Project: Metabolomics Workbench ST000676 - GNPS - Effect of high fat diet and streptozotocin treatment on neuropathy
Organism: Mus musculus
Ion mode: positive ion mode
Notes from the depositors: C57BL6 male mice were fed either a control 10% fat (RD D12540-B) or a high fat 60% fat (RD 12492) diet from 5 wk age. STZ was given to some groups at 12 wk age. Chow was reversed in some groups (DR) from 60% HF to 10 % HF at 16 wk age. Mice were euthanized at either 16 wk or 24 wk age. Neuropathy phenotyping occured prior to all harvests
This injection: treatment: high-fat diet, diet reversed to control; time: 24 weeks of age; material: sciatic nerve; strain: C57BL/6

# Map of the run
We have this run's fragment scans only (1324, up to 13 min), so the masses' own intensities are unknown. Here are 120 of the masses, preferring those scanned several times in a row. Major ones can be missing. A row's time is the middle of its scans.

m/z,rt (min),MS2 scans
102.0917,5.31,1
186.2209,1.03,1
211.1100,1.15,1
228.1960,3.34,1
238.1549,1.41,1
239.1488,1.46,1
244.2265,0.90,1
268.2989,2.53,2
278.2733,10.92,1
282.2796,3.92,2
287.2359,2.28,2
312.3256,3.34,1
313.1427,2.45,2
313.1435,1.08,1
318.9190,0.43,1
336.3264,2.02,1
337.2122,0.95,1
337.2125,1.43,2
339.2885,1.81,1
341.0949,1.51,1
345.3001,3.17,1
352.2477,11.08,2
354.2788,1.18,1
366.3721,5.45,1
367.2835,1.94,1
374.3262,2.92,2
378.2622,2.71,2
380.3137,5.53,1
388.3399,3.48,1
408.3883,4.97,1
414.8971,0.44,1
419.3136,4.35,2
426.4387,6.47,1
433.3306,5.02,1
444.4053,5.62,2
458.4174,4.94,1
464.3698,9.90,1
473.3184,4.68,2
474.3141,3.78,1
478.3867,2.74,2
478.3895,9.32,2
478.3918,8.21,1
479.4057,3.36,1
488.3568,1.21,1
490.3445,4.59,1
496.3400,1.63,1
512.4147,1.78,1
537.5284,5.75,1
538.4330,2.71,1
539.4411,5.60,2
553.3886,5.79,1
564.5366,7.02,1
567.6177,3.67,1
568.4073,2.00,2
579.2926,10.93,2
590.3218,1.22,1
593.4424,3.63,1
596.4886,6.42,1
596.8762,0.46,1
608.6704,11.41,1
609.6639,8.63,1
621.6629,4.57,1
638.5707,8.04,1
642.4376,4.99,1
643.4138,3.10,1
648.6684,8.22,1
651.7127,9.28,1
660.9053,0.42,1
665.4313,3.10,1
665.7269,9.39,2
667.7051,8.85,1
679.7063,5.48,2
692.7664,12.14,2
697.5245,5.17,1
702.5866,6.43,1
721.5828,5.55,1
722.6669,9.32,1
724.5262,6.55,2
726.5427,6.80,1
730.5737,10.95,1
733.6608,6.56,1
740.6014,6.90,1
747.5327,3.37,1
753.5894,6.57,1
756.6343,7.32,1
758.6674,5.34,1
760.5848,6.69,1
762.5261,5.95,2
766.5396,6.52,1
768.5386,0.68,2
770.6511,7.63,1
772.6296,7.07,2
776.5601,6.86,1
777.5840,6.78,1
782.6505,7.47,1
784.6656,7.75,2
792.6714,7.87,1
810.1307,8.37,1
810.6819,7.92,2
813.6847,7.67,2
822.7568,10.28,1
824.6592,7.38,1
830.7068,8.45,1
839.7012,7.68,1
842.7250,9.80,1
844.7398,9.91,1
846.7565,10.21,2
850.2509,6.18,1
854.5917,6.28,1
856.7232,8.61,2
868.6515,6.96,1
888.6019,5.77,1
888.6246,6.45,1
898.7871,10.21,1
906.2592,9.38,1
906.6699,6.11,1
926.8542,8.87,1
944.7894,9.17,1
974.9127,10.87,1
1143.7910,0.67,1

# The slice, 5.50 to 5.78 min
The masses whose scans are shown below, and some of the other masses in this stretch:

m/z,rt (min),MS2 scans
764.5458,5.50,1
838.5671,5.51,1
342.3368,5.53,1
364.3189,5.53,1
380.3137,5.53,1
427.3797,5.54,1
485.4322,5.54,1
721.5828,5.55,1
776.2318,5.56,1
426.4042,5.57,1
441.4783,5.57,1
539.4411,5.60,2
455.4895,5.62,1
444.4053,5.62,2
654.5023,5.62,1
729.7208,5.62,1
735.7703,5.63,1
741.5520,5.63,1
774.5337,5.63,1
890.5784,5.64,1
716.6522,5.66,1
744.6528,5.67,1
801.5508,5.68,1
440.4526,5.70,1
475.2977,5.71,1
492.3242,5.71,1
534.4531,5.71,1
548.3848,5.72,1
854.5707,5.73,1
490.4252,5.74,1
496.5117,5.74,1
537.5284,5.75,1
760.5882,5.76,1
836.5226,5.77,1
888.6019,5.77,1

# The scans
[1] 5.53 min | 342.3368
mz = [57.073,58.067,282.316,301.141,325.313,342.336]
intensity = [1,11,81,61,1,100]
Tentative composition C21H44NO2+.
Annotated peaks: 282.316 = C19H40N+ (C2H4O2 lost); 342.336 = C21H44NO2+ precursor

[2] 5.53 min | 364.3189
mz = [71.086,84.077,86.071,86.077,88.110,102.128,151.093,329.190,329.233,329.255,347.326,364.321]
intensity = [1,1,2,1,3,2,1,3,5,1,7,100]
Small ions: 102.128 C6H16N+, 71.086 C5H11+. Formula: undetermined. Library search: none.

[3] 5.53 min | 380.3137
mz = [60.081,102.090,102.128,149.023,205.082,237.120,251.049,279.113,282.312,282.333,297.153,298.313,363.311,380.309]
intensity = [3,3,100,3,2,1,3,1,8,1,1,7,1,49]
Small ions: 102.128 C6H16N+. Tentative formulas, best first: C23H42NO3+ 0.23. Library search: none.

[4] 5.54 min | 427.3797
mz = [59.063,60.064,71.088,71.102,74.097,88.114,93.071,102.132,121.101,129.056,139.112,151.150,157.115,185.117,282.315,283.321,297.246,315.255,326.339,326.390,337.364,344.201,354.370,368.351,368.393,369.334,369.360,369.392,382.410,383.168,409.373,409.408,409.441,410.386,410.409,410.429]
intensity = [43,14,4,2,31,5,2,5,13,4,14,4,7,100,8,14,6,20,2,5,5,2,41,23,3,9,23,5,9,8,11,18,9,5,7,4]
Small ions: 139.112 C9H15O+, 121.101 C9H13+, 74.097 C4H12N+. Formula: undetermined. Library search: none.

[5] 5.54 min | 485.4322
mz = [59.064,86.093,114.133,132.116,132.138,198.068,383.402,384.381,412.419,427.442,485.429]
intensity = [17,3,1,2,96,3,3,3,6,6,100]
Ion formula C28H57N2O4+; adduct and structure open. Another ion of the same compound would help confirm this.
Annotated peaks: 132.138 = C7H18NO+; 485.429 = C28H57N2O4+ precursor

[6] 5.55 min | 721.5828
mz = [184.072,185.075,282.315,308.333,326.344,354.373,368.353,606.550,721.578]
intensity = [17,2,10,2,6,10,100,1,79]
Tentative formulas, best first: C39H82N2O7P+ 0.25. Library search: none.

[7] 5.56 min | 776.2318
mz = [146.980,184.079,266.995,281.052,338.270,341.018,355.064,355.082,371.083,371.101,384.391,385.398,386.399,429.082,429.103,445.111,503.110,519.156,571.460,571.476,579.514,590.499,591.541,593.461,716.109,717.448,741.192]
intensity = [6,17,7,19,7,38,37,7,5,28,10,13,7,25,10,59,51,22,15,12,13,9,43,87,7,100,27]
Reads as siloxane background ion. This scan alone may not settle the call.

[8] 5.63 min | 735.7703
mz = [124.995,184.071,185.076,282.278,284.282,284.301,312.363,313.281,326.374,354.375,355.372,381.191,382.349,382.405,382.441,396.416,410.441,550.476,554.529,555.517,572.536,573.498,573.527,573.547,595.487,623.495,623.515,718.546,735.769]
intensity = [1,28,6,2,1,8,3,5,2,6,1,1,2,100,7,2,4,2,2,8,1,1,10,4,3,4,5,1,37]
Tentative formulas, best first: C48H99N2O2+ 0.28. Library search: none.

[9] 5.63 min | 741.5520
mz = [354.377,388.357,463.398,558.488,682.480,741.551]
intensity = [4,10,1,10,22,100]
C39H79N2NaO7P+; most likely C39H79N2O7P as [M+Na]+. No structure assigned. Likely class: Sphingolipids.
Annotated peaks: 682.480 = C36H70NNaO7P+ (C3H9N lost); 741.551 = C39H79N2NaO7P+ precursor

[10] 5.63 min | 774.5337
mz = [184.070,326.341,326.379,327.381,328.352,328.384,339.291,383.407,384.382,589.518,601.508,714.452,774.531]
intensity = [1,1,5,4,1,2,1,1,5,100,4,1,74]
Tentative composition C41H77NO10P+. Likely class: Glycerophospholipids.
Annotated peaks: 326.379 = C22H48N+; 384.382 = C24H50NO2+; 589.518 = C38H69O4+; 774.531 = C41H77NO10P+ precursor

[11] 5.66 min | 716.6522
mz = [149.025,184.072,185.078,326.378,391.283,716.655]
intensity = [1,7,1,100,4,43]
Tentative formulas, best first: C46H86NO4+ 0.28. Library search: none.

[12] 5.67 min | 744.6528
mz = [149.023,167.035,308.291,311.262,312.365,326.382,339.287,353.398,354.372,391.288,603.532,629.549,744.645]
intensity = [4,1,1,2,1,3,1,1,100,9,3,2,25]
Tentative formulas, best first: C47H86NO5+ 0.28. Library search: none.

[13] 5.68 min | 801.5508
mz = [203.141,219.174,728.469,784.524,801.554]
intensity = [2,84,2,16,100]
Tentatively Irganox 3114, CC(C)(C)c1cc(Cn2c(=O)n(Cc3cc(C(C)(C)C)c(O)c(C(C)(C)C)c3)c(=O)n(Cc3cc(C(C)(C)C)c(O)c(C(C)(C)C)c3)c2=O)cc(C(C)(C)C)c1O (C48H69N3O6, [M+NH4]+). Likely class: Benzene and substituted derivatives.
Possible structures for C48H69N3O6 [M+NH4]+ (probability): Irganox 3114, CC(C)(C)c1cc(Cn2c(=O)n(Cc3cc(C(C)(C)C)c(O)c(C(C)(C)C)c3)c(=O)n(Cc3cc(C(C)(C)C)c(O)c(C(C)(C)C)c3)c2=O)cc(C(C)(C)C)c1O 65%; none of these 35%
Annotated peaks: 219.174 = C15H23O+; 784.524 = C48H70N3O6+ (NH3 lost); 801.554 = C48H73N4O6+ precursor

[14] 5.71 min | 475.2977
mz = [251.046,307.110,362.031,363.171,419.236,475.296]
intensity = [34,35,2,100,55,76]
Tentatively bis(2,4-ditert-butylphenyl) hydrogen phosphate, CC(C)(C)c1ccc(OP(=O)(O)Oc2ccc(C(C)(C)C)cc2C(C)(C)C)c(C(C)(C)C)c1 (C28H43O4P, [M+H]+). Likely class: Organic phosphoric acids and derivatives.
Possible structures for C28H43O4P [M+H]+ (probability): bis(2,4-ditert-butylphenyl) hydrogen phosphate, CC(C)(C)c1ccc(OP(=O)(O)Oc2ccc(C(C)(C)C)cc2C(C)(C)C)c(C(C)(C)C)c1 59%; none of these 41%
Annotated peaks: 251.046 = C12H12O4P+; 307.110 = C16H20O4P+; 363.171 = C20H28O4P+; 419.236 = C24H36O4P+ (C4H8 lost); 475.296 = C28H44O4P+ precursor

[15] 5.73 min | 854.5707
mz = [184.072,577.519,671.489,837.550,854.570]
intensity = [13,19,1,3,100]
Tentative composition C43H85NO13P+.
Annotated peaks: 184.072 = C5H15NO4P+; 577.519 = C37H69O4+; 837.550 = C43H82O13P+ (NH3 lost); 854.570 = C43H85NO13P+ precursor

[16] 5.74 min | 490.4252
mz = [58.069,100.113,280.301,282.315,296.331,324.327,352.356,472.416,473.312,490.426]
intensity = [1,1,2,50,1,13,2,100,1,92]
Ion formula C31H56NO3+; adduct and structure open.
Annotated peaks: 282.315 = C19H40N+; 324.327 = C21H42NO+; 472.416 = C31H54NO2+ (H2O lost); 490.426 = C31H56NO3+ precursor

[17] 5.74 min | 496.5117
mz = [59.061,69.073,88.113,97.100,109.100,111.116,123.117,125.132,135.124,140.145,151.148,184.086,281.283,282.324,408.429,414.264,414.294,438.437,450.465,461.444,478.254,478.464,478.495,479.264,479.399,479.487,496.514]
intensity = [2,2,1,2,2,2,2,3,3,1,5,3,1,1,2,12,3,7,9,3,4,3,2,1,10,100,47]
Tentative composition C32H66NO2+. This scan alone may not settle the call.

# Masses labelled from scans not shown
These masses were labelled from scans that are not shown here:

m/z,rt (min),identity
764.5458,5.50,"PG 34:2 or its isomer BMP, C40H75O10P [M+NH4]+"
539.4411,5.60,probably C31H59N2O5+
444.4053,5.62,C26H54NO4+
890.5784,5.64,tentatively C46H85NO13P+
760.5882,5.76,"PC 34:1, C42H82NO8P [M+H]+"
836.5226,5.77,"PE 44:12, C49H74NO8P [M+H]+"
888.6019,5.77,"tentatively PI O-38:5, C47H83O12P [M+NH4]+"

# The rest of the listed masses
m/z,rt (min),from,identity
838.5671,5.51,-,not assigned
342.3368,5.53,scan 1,tentatively C21H44NO2+
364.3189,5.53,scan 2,not assigned
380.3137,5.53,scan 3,not assigned
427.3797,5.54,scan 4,not assigned
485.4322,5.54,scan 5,probably C28H57N2O4+
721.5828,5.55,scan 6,not assigned
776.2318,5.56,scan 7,probably a siloxane background ion
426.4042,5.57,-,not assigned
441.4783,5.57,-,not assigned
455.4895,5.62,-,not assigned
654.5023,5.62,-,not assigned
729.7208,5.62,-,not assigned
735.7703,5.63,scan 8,not assigned
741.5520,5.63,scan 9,probably C39H79N2O7P [M+Na]+
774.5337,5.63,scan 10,tentatively C41H77NO10P+
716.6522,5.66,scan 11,not assigned
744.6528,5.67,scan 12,not assigned
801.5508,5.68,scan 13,"tentatively Irganox 3114, C48H69N3O6 [M+NH4]+, usually a lab contaminant"
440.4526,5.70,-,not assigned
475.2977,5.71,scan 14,"tentatively bis(2,4-ditert-butylphenyl) hydrogen phosphate, C28H43O4P [M+H]+, usually a lab contaminant"
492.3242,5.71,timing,"probably [M+NH4]+ of the molecule that gives 475.2977 (C28H43O4P), usually a lab contaminant"
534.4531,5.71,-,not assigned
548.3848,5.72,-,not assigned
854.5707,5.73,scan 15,tentatively C43H85NO13P+
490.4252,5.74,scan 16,C31H56NO3+
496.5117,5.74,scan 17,tentatively C32H66NO2+
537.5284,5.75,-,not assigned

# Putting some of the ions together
- At 5.71 min, 2 masses probably come from one molecule, tentatively bis(2,4-ditert-butylphenyl) hydrogen phosphate (C28H43O4P), usually a lab contaminant: 475.2977 [M+H]+ and 492.3242 [M+NH4]+.